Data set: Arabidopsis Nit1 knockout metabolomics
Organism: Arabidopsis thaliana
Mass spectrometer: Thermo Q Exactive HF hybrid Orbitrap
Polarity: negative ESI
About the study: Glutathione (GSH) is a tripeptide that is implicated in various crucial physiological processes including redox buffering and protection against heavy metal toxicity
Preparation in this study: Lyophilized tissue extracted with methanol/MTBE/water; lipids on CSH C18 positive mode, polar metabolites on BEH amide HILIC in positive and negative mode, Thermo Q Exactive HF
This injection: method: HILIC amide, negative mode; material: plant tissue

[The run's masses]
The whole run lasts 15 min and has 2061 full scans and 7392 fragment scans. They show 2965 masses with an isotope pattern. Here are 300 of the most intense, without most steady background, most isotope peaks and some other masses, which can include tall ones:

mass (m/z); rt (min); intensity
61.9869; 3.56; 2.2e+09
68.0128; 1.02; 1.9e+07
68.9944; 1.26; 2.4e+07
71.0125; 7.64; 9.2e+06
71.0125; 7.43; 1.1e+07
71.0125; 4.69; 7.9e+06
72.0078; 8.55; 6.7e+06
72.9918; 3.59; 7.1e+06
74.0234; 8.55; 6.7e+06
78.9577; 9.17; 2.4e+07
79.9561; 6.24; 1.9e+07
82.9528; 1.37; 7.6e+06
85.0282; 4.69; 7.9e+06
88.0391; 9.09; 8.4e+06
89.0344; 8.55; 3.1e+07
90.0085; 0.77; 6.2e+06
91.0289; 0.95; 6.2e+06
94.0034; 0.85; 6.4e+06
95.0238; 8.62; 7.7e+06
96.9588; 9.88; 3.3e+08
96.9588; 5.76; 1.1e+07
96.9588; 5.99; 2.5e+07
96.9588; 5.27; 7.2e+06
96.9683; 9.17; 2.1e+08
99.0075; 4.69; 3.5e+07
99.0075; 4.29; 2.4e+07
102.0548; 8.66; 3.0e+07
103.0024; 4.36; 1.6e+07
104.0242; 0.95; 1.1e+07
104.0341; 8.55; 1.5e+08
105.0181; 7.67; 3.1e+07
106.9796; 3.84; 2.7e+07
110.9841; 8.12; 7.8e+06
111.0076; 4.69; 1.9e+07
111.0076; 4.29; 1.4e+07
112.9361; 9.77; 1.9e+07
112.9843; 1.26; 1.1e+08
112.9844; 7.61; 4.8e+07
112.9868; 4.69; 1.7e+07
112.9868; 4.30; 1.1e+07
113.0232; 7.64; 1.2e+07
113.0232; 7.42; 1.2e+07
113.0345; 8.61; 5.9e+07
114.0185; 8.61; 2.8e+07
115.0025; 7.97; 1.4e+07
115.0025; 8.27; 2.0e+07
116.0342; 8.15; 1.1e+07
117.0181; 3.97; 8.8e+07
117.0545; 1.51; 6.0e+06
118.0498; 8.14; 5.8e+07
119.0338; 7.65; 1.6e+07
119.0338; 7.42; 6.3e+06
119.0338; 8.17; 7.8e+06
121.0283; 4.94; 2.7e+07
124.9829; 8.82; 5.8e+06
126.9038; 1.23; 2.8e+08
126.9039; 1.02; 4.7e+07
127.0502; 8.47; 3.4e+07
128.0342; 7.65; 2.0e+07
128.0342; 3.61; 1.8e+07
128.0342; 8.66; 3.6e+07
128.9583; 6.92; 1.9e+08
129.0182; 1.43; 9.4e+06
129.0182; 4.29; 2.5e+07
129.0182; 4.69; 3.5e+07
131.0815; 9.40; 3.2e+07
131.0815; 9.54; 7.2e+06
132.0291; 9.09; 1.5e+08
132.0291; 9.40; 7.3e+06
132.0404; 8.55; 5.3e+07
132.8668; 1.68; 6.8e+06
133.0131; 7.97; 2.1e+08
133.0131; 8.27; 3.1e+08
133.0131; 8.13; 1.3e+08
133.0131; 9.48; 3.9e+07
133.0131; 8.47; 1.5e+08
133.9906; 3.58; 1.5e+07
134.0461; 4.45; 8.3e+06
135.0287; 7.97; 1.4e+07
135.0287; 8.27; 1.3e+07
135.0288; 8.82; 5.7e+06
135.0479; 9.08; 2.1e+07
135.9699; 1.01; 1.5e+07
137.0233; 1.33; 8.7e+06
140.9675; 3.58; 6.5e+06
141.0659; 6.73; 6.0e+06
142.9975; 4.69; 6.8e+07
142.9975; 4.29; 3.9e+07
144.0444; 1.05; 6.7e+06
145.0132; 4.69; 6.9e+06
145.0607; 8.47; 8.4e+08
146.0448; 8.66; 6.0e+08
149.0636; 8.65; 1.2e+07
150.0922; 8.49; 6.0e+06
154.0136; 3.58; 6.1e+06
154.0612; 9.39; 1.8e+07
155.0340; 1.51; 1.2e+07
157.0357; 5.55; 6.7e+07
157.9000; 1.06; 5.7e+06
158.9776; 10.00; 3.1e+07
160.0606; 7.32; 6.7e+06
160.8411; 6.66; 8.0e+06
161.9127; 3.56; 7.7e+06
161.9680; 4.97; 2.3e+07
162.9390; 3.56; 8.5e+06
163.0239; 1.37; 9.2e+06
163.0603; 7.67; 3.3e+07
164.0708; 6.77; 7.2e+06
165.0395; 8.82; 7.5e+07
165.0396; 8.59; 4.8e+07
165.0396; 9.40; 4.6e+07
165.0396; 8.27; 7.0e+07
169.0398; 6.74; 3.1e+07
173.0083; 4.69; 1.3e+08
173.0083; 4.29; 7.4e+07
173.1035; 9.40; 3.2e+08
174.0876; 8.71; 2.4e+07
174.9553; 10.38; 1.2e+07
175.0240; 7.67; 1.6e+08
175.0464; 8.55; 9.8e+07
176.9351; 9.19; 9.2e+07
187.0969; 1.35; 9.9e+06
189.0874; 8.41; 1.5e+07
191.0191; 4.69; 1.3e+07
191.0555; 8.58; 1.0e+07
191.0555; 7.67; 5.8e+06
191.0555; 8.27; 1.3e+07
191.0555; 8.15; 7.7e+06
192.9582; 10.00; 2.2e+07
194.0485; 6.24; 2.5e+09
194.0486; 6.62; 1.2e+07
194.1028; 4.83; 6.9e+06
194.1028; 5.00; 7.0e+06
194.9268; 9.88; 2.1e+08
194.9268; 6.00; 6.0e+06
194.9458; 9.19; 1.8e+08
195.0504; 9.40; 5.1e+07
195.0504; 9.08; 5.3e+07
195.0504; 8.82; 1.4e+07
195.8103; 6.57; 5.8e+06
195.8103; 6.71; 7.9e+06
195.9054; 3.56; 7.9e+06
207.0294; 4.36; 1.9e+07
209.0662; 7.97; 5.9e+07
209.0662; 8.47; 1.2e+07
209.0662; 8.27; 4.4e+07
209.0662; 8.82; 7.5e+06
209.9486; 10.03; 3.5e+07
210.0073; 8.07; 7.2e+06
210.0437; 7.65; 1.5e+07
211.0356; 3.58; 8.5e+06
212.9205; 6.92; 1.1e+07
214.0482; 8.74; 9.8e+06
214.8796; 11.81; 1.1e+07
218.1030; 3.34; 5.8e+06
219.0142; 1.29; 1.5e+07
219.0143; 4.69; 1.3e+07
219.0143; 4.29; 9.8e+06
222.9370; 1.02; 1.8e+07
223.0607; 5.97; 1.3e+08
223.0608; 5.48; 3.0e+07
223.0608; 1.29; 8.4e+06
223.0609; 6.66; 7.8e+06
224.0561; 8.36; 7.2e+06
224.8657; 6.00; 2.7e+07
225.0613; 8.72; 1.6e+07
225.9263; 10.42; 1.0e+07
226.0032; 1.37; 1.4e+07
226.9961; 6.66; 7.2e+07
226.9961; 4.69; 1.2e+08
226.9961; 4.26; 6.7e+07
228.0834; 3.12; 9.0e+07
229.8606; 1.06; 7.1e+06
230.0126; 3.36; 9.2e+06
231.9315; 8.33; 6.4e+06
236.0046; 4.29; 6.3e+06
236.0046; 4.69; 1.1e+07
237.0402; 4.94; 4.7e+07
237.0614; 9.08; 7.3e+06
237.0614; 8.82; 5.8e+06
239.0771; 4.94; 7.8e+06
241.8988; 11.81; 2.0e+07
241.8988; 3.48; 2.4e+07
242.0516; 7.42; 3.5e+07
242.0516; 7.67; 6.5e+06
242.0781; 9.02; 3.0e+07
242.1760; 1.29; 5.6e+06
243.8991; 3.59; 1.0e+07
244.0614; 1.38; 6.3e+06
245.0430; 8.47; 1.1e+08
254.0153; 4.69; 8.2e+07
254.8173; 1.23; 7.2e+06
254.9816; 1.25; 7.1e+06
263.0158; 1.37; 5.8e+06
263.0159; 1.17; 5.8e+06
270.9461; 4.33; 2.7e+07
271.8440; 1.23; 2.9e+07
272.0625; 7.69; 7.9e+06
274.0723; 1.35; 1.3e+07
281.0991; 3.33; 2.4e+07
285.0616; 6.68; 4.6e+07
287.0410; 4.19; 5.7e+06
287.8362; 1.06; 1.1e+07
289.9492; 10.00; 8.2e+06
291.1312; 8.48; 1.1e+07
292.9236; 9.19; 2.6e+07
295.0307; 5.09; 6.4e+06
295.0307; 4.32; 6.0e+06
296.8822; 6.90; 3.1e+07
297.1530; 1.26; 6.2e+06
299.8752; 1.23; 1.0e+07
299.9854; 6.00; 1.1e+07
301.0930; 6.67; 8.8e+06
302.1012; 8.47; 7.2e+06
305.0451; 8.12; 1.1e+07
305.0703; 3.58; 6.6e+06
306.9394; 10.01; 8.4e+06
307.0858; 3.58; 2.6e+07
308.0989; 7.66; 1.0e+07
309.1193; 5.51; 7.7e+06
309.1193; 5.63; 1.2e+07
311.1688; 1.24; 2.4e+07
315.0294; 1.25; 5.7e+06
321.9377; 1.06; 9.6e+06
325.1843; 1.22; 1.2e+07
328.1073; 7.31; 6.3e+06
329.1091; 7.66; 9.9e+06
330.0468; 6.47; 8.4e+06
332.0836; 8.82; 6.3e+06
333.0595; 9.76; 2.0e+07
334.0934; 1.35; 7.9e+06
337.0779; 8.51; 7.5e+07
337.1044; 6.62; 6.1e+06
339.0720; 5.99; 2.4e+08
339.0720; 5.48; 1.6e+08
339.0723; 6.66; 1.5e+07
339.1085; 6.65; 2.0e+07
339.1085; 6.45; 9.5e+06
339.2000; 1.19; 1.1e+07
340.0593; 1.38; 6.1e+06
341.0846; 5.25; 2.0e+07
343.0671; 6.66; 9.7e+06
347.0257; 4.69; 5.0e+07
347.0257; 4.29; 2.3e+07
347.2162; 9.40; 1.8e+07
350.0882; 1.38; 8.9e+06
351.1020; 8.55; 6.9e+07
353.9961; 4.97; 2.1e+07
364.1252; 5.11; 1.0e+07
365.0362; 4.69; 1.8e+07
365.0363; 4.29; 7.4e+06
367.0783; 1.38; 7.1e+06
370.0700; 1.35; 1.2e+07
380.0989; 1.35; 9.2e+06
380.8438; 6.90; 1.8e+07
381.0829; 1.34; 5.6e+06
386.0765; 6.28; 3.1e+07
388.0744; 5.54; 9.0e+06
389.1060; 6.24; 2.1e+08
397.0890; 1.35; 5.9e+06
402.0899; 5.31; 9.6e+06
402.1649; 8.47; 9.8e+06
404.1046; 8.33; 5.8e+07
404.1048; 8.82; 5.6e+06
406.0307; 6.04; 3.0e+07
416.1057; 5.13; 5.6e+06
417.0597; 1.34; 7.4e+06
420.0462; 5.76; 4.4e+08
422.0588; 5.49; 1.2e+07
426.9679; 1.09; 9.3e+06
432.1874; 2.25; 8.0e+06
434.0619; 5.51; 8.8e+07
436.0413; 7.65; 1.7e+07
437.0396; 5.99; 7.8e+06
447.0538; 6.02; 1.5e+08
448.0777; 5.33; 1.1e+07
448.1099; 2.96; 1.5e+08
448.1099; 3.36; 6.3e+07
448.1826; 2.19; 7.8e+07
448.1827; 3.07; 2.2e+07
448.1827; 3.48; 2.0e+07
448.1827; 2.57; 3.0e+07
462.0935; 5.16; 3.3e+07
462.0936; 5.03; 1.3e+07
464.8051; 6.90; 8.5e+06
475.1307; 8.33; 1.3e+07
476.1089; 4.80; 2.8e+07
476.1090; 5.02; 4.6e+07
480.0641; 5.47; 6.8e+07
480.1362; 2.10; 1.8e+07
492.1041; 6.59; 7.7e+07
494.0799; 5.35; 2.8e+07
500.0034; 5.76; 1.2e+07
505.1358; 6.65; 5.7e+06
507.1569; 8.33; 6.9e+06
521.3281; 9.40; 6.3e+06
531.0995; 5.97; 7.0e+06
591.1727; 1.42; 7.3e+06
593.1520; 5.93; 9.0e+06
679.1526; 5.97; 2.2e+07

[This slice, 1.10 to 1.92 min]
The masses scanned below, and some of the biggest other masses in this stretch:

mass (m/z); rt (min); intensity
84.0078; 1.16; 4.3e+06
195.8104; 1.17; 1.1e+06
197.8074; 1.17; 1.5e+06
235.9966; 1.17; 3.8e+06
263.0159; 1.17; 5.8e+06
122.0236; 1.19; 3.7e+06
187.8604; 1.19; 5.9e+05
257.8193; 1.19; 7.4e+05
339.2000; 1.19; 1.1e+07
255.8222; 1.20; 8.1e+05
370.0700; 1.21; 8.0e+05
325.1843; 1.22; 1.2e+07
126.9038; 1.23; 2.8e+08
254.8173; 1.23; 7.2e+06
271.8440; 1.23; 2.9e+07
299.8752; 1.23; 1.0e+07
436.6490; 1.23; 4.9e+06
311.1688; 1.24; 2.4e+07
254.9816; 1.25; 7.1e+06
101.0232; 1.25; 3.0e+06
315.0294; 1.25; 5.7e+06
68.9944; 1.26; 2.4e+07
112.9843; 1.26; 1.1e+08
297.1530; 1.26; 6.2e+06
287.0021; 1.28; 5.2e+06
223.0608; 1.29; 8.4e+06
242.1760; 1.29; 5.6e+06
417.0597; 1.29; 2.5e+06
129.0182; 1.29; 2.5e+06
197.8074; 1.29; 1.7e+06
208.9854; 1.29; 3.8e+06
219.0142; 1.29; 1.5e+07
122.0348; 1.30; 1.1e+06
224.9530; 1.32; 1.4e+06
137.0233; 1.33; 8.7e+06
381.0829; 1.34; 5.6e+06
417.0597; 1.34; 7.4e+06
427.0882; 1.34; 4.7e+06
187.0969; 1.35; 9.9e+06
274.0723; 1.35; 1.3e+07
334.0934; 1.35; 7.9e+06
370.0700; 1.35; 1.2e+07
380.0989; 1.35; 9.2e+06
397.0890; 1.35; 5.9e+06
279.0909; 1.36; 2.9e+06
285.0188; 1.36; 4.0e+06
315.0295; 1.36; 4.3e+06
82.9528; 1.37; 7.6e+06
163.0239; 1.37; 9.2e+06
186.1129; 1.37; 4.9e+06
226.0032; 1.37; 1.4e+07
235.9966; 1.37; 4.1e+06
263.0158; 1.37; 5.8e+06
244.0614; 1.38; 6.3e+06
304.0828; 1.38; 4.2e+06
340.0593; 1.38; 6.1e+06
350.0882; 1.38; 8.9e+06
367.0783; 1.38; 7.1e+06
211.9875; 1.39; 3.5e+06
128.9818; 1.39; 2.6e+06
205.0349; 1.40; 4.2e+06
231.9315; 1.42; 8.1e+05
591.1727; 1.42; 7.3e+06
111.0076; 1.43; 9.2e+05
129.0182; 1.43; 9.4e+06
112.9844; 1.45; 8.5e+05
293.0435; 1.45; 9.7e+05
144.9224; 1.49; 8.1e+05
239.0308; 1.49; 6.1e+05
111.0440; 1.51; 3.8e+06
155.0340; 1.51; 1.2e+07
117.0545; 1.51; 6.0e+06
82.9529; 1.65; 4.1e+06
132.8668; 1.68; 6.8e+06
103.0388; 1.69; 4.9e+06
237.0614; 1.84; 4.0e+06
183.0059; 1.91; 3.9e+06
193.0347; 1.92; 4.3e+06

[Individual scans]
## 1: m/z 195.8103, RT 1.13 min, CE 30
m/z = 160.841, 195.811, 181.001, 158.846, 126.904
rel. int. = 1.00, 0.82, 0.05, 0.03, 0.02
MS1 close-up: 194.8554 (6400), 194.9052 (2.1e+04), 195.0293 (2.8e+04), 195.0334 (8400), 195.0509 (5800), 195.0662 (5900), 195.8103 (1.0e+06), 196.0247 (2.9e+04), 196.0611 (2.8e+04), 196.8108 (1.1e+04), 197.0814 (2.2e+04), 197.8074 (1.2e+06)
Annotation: Likely inorganic or metal-containing ion. This scan alone may not settle the call.

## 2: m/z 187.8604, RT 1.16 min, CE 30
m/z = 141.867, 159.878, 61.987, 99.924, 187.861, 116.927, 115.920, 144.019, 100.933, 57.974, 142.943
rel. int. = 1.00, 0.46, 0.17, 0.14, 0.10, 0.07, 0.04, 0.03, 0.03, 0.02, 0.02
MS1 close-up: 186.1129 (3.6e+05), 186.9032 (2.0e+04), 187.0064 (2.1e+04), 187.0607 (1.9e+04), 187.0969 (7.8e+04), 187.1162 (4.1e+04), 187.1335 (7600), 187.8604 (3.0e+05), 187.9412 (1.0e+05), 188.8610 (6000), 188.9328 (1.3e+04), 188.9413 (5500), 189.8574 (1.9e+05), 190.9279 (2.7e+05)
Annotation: Likely inorganic or metal-containing ion.

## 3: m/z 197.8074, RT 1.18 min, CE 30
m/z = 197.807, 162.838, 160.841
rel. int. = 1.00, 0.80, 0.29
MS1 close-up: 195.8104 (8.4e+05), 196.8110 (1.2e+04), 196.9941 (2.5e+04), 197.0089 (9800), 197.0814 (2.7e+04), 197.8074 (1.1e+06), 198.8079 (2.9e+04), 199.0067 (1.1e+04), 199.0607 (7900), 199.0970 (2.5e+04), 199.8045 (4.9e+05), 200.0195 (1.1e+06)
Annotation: Likely inorganic or metal-containing ion. This scan alone may not settle the call.

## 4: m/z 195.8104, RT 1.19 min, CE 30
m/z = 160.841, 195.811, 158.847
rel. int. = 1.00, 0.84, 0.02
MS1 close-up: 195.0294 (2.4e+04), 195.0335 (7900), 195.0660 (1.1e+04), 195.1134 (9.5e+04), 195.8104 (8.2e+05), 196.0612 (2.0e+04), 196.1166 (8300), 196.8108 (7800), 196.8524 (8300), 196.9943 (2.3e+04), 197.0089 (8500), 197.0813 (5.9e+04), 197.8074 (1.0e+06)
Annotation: Likely inorganic or metal-containing ion.

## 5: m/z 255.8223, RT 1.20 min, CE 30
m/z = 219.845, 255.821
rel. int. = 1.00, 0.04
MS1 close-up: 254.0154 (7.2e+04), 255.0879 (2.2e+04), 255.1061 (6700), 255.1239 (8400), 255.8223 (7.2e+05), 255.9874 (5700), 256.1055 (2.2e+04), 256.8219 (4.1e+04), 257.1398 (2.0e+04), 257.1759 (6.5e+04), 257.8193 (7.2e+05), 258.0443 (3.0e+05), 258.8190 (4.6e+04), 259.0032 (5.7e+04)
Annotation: Likely inorganic or metal-containing ion. This scan alone may not settle the call.

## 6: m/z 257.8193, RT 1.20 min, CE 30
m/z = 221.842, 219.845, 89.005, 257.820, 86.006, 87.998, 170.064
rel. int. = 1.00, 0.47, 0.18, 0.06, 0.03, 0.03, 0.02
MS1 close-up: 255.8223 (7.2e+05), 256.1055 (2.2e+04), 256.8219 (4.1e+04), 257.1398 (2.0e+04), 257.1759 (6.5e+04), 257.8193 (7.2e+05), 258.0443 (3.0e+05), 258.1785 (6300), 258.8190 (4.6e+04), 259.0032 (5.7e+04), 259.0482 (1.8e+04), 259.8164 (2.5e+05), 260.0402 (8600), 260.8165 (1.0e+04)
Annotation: Likely inorganic or metal-containing ion.

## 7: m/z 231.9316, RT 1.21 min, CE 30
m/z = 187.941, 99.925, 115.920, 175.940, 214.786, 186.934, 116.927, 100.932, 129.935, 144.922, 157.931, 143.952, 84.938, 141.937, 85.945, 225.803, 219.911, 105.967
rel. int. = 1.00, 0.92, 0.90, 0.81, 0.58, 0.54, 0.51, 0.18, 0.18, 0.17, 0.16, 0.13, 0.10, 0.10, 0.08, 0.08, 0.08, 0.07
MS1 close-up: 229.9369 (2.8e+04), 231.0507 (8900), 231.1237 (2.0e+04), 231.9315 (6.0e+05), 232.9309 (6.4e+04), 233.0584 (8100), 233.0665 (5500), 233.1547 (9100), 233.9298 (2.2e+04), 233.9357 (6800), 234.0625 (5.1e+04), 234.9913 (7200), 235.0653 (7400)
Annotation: Likely inorganic or metal-containing ion.

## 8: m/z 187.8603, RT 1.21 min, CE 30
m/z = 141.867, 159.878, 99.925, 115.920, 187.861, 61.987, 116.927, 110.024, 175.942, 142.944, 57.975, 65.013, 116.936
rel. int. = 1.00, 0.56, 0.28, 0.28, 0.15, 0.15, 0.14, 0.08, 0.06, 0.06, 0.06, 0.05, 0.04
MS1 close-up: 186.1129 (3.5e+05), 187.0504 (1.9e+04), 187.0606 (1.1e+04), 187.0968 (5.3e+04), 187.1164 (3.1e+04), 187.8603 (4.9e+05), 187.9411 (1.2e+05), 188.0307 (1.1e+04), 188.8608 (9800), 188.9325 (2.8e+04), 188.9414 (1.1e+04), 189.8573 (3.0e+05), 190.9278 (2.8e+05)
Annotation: Likely inorganic or metal-containing ion.

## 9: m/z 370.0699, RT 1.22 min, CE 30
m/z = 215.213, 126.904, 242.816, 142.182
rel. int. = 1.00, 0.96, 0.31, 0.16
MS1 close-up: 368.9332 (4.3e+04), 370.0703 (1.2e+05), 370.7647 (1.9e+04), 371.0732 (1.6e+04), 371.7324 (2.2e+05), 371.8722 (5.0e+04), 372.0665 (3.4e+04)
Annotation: Ion formula probably C16H17ClNO7-. Another ion of the same compound would help confirm this. Much of the strong signal is not assigned to this ion.

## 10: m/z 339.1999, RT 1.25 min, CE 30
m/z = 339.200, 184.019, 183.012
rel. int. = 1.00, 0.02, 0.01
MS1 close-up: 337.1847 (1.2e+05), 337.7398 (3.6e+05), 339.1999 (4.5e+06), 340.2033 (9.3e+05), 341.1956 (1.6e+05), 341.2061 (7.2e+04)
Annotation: C19H31O3S-; most likely C19H32O3S as [M-H]-. No structure assigned.
Assigned peaks: 183.012 C8H7O3S-; 339.200 C19H31O3S- precursor

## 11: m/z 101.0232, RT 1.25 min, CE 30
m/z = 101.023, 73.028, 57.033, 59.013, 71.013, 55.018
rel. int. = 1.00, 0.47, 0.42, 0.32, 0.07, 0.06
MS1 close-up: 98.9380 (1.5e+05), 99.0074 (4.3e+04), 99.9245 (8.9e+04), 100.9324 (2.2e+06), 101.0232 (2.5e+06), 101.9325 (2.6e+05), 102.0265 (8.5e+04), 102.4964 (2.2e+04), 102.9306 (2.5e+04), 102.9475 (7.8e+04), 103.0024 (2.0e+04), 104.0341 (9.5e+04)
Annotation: The ion is C4H5O3-.
Assigned peaks: 55.018 C3H3O- loss of CH2O2; 57.033 C3H5O- loss of CO2; 59.013 C2H3O2- loss of C2H2O; 71.013 C3H3O2- loss of CH2O; 73.028 C3H5O2- loss of CO; 101.023 C4H5O3- precursor

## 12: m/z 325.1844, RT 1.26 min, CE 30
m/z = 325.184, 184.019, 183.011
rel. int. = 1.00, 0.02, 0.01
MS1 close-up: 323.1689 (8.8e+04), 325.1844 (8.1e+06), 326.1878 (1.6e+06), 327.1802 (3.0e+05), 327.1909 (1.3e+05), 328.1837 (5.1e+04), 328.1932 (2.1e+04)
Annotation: [M-H]- of C18H30O3S; a weak lead is 4-dodecan-2-ylbenzenesulfonic acid, CCCCCCCCCCC(C)c1ccc(S(=O)(=O)O)cc1 or something close to it. Class: Benzene and substituted derivatives.
Assigned peaks: 183.011 C8H7O3S-; 325.184 C18H29O3S- precursor
Structure candidates for C18H30O3S [M-H]-, most likely first: 0.38 4-dodecan-2-ylbenzenesulfonic acid, CCCCCCCCCCC(C)c1ccc(S(=O)(=O)O)cc1; 0.10 4-dodecan-3-ylbenzenesulfonic acid, CCCCCCCCCC(CC)c1ccc(S(=O)(=O)O)cc1; 0.52 none of these

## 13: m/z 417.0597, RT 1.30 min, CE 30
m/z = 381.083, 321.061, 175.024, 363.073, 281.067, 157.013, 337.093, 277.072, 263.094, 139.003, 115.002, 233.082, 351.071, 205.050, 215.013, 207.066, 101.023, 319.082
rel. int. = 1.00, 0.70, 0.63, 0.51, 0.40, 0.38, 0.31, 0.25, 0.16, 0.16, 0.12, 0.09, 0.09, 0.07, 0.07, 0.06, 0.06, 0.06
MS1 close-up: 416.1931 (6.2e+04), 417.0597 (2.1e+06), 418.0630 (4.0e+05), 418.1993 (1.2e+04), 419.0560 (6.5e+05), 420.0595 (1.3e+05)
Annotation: The ion is C17H18ClO10-. Another ion of the same compound would help confirm this.

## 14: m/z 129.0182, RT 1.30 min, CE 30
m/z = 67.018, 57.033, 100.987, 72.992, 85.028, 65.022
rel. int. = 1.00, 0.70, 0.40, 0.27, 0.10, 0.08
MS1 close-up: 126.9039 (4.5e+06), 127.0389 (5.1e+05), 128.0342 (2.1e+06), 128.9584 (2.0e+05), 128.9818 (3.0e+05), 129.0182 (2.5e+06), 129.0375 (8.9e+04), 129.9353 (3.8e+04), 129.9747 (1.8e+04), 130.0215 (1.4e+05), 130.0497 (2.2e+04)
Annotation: The ion is C5H5O4-.
Assigned peaks: 57.033 C3H5O- loss of C2O3; 67.018 C4H3O- loss of CH2O3; 72.992 C2HO3- loss of C3H4O; 85.028 C4H5O2- loss of CO2; 100.987 C3HO4- loss of C2H4

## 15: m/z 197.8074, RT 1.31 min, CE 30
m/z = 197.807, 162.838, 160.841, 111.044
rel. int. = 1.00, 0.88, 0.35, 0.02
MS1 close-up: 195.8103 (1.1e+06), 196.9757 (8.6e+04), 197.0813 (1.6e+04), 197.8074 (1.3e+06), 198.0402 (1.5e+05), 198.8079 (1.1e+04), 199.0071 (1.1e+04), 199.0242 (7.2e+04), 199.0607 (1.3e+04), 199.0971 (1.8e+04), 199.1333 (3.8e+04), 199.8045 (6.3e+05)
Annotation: Likely inorganic or metal-containing ion. This scan alone may not settle the call.

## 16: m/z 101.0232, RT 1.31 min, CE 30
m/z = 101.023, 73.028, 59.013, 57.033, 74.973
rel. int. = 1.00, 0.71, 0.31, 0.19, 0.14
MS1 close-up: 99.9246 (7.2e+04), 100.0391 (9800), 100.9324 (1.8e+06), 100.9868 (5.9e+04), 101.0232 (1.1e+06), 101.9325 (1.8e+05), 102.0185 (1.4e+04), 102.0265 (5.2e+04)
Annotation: The ion is C4H5O3-.
Assigned peaks: 57.033 C3H5O- loss of CO2; 59.013 C2H3O2- loss of C2H2O; 73.028 C3H5O2- loss of CO; 101.023 C4H5O3- precursor

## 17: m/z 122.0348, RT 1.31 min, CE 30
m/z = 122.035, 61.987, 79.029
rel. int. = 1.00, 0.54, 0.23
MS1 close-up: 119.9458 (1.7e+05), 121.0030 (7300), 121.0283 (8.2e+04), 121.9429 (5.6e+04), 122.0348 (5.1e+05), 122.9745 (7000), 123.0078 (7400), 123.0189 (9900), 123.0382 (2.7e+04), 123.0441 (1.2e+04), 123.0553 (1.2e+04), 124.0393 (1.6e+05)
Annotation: Ion formula probably C5H4N3O-.

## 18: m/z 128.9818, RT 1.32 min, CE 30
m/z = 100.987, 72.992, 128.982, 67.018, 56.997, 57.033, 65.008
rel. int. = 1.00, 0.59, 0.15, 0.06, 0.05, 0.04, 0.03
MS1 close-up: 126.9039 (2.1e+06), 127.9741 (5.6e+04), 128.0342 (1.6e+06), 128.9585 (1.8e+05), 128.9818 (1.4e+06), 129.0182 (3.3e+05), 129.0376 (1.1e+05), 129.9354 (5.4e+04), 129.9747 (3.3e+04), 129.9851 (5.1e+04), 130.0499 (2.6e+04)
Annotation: C4HO5-; most likely C4H2O5 as [M-H]-. No structure assigned.
Assigned peaks: 56.997 C2HO2- loss of C2O3; 72.992 C2HO3- loss of C2O2; 100.987 C3HO4- loss of CO; 128.982 C4HO5- precursor

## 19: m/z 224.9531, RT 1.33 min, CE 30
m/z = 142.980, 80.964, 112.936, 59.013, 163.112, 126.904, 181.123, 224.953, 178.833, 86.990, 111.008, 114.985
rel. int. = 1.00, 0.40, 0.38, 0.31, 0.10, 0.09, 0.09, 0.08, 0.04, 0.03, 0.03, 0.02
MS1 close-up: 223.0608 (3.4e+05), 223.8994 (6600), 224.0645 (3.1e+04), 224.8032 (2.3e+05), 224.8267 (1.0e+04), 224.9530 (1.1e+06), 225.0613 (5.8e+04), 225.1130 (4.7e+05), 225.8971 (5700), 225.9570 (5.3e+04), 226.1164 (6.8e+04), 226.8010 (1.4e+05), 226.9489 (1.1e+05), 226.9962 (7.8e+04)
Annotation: The ion is C5H5O6S2-.
Assigned peaks: 59.013 C2H3O2-; 80.964 HO3S-; 112.936 HO3S2-; 142.980 C5H3O3S- loss of H2O3S; 224.953 C5H5O6S2- precursor

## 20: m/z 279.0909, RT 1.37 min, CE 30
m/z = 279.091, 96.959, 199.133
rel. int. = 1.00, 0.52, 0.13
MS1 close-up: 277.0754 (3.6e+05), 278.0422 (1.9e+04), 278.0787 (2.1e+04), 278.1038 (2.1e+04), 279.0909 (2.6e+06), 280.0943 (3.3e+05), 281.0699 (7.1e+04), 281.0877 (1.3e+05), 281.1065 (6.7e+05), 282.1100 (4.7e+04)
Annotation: C11H19O6S-; most likely C11H20O6S as [M-H]-. No structure assigned.
Assigned peaks: 96.959 HO4S-; 199.133 C11H19O3- loss of SO3; 279.091 C11H19O6S- precursor

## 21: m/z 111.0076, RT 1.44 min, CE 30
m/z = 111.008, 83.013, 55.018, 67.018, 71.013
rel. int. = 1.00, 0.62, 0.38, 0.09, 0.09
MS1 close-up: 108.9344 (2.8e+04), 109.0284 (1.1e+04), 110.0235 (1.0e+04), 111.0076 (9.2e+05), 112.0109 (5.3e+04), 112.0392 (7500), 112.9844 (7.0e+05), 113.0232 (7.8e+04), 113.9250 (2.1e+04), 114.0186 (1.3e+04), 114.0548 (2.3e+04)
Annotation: C5H3O3-; most likely C5H4O3 as [M-H]-. No structure assigned.
Assigned peaks: 55.018 C3H3O- loss of C2O2; 67.018 C4H3O- loss of CO2; 83.013 C4H3O2- loss of CO; 111.008 C5H3O3- precursor
Structure candidates for C5H4O3 [M-H]-, most likely first: 0.06 3-hydroxy-2H-pyran-2-one, O=c1occcc1O; 0.06 3-Hydroxy-4H-pyran-4-one, O=c1ccocc1O; 0.06 4-hydroxyfuran-3-carbaldehyde, O=Cc1cocc1O; 0.04 5-hydroxyfuran-2-carbaldehyde, O=Cc1ccc(O)o1; 0.03 5-oxo-2H-furan-3-carbaldehyde, O=CC1=CC(=O)OC1; 0.75 none of these

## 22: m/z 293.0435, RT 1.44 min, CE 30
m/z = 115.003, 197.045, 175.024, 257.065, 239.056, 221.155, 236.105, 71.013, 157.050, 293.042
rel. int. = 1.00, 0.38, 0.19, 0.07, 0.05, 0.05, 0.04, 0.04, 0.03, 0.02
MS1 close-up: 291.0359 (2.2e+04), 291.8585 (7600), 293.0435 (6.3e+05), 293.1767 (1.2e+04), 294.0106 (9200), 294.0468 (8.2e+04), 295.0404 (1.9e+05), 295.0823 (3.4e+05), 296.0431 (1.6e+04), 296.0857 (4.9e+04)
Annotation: Formula candidates: C10H14O8P- 0.58; C11H14ClO7- 0.33. Top candidate: [M-H]- of C10H15O8P. If C10H14O8P-: assigned ions: 197.045 C9H9O5-, 115.003 C4H3O4-, 71.013 C3H3O2-. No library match.

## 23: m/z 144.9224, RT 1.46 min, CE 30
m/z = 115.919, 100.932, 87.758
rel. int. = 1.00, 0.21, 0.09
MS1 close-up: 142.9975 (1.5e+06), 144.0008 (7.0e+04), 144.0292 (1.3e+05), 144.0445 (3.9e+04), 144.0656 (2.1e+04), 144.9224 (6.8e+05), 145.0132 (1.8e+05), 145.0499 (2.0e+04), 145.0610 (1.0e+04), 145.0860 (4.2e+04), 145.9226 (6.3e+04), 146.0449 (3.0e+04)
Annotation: Likely inorganic or metal-containing ion.

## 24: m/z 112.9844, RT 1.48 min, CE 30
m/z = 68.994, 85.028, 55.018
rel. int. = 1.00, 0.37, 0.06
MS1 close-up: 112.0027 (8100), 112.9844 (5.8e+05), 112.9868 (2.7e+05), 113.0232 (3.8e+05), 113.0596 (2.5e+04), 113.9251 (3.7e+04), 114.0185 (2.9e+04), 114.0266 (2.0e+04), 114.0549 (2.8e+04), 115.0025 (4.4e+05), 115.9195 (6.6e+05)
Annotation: Likely Trifluoroacetic acid, O=C(O)C(F)(F)F (C2HF3O2, [M-H]-). Class: Carboxylic acids and derivatives. This scan alone may not settle the call. The spectrum may be mixed.
Assigned peaks: 68.994 CF3- loss of CO2
Structure candidates for C2HF3O2 [M-H]-, most likely first: 0.77 Trifluoroacetic acid, O=C(O)C(F)(F)F; 0.23 none of these

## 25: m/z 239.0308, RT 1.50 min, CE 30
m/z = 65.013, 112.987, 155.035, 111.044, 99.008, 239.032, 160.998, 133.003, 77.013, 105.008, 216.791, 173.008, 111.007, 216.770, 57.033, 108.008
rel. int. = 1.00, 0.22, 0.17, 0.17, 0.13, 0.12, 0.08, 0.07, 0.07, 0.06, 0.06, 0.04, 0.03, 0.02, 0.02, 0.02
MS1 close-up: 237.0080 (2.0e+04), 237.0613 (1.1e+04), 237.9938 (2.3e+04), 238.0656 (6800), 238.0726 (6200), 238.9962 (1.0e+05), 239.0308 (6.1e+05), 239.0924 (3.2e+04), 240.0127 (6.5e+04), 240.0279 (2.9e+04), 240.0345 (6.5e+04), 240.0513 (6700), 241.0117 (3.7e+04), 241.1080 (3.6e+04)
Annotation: Ion formula probably C9H7N2O6-.
Assigned peaks: 65.013 C3HN2-; 77.013 C4HN2-; 99.008 C4H3O3-; 111.044 C6H7O2-; 112.987 C4HO4-; 155.035 C7H7O4- loss of C2N2O2

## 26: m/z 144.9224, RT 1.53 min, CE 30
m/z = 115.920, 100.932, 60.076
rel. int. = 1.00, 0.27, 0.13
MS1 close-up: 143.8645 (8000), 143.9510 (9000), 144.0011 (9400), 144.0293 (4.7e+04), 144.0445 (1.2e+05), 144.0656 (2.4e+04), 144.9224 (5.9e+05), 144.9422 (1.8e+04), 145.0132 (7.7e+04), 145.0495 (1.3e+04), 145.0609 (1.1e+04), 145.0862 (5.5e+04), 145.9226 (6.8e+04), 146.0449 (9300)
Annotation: Likely inorganic or metal-containing ion. This scan alone may not settle the call.

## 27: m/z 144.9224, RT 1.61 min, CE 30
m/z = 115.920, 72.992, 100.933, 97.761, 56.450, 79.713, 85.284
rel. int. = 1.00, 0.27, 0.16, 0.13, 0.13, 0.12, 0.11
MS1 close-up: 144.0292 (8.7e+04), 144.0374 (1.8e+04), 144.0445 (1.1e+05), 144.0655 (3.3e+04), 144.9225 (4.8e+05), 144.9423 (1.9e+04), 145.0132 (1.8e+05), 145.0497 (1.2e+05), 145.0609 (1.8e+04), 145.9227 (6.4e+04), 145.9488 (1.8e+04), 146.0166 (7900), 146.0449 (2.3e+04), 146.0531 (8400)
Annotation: Likely inorganic or metal-containing ion.

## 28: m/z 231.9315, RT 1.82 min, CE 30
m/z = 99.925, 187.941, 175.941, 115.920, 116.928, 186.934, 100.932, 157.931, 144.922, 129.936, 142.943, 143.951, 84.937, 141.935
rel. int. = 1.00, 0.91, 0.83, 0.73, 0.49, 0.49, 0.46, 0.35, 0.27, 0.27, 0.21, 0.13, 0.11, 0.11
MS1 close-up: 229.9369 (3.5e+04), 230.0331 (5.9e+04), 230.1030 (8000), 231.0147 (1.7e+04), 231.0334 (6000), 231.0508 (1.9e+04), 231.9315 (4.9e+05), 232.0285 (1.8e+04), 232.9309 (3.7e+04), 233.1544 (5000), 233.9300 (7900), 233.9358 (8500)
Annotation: Likely inorganic or metal-containing ion.

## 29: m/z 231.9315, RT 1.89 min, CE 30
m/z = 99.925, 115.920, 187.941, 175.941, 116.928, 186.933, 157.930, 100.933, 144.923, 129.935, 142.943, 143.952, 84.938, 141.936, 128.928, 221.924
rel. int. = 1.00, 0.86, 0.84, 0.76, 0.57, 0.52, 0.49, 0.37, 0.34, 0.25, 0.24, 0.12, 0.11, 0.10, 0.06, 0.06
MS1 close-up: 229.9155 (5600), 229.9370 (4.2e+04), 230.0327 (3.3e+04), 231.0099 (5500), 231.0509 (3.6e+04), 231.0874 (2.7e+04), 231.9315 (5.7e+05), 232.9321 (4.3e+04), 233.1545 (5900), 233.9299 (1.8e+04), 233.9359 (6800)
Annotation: Likely inorganic or metal-containing ion.

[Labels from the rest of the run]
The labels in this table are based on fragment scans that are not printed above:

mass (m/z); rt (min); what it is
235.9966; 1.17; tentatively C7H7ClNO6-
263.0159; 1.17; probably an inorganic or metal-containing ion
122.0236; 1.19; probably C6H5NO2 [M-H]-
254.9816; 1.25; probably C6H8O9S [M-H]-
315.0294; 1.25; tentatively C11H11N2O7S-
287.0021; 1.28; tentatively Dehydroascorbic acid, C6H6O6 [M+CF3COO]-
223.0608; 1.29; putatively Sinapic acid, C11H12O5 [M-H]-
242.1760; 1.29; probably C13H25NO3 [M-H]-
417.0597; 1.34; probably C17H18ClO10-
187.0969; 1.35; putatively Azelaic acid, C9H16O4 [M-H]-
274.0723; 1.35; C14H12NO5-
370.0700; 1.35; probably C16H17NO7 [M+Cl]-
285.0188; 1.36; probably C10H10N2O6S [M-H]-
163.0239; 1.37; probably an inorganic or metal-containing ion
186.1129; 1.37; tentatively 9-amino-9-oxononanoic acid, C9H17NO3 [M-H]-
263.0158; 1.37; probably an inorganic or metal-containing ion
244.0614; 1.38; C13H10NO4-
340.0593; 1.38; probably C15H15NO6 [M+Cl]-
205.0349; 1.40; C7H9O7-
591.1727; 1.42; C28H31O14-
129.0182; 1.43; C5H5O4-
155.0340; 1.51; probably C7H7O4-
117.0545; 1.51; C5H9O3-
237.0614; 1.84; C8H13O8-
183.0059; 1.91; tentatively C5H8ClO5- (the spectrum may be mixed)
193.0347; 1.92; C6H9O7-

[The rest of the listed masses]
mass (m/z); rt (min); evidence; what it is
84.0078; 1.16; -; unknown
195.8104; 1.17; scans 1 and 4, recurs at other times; probably an inorganic or metal-containing ion (perhaps background, or a peak's tail)
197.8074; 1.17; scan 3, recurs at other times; probably an inorganic or metal-containing ion (perhaps background, or a peak's tail)
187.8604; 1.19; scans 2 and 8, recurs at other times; probably an inorganic or metal-containing ion (perhaps background, or a peak's tail)
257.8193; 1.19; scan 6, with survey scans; probably an isotope peak of 255.8222
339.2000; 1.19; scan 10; probably C19H32O3S [M-H]-
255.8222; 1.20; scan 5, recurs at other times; probably an inorganic or metal-containing ion (perhaps background, or a peak's tail)
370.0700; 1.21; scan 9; tentatively C16H17ClNO7- (the spectrum may be mixed)
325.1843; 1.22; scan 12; tentatively 4-dodecan-2-ylbenzenesulfonic acid or an isomer, C18H30O3S [M-H]-, usually a lab contaminant
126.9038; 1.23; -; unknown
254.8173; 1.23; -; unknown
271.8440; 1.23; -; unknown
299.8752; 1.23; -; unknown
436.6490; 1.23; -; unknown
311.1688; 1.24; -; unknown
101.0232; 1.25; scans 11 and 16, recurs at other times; C4H5O3- (perhaps background, or a peak's tail)
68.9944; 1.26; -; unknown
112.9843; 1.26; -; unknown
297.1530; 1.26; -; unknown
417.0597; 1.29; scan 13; probably C17H18ClO10-
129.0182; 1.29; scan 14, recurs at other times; C5H5O4- (perhaps background, or a peak's tail)
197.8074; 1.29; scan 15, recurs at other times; probably an inorganic or metal-containing ion (perhaps background, or a peak's tail)
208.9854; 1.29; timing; probably [M+Cl]- of the molecule that gives 287.0021 (tentatively Dehydroascorbic acid)
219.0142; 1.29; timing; probably [M+HCOO]- of the molecule that gives 287.0021 (tentatively Dehydroascorbic acid)
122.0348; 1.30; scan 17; tentatively C5H4N3O-
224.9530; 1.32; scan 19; C5H5O6S2-
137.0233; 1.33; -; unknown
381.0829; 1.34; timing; probably [M-H]- of the molecule that gives 417.0597 (C17H18O10)
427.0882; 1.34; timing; probably [M+HCOO]- of the molecule that gives 417.0597 (C17H18O10)
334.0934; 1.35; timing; probably [M-H]- of the molecule that gives 370.0700 (C16H17NO7)
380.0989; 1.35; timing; probably [M+HCOO]- of the molecule that gives 370.0700 (C16H17NO7)
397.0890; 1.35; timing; probably [M+NO3]- of the molecule that gives 370.0700 (C16H17NO7)
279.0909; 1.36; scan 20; probably C11H20O6S [M-H]-
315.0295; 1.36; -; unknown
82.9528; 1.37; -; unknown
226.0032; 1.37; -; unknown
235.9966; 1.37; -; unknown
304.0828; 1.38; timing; probably [M-H]- of the molecule that gives 340.0593 (C15H15NO6)
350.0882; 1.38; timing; probably [M+HCOO]- of the molecule that gives 340.0593 (C15H15NO6)
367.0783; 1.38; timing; probably [M+NO3]- of the molecule that gives 340.0593 (C15H15NO6)
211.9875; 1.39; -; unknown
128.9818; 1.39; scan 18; probably C4H2O5 [M-H]-
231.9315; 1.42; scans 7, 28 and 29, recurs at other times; probably an inorganic or metal-containing ion (perhaps background, or a peak's tail)
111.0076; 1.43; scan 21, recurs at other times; probably C5H4O3 [M-H]- (perhaps background, or a peak's tail)
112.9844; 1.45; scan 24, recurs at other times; likely Trifluoroacetic acid, C2HF3O2 [M-H]- (the spectrum may be mixed), usually a lab contaminant (perhaps background, or a peak's tail)
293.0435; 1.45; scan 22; unknown
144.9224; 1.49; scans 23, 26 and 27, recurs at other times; probably an inorganic or metal-containing ion (perhaps background, or a peak's tail)
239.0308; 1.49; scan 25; tentatively C9H7N2O6-
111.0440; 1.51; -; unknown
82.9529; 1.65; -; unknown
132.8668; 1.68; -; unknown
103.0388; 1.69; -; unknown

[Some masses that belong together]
- At 1.28 min, 3 masses probably come from one molecule, tentatively Dehydroascorbic acid (C6H6O6): 287.0021 [M+CF3COO]-, 219.0142 [M+HCOO]- and 208.9854 [M+Cl]-.
- At 1.34 min, 3 masses probably come from one molecule, C17H18O10: 417.0597 [M+Cl]-, 381.0829 [M-H]- and 427.0882 [M+HCOO]-.
- At 1.35 min, 4 masses probably come from one molecule, C16H17NO7: 370.0700 [M+Cl]-, 334.0934 [M-H]-, 380.0989 [M+HCOO]- and 397.0890 [M+NO3]-.
- At 1.38 min, 4 masses probably come from one molecule, C15H15NO6: 340.0593 [M+Cl]-, 304.0828 [M-H]-, 350.0882 [M+HCOO]- and 367.0783 [M+NO3]-.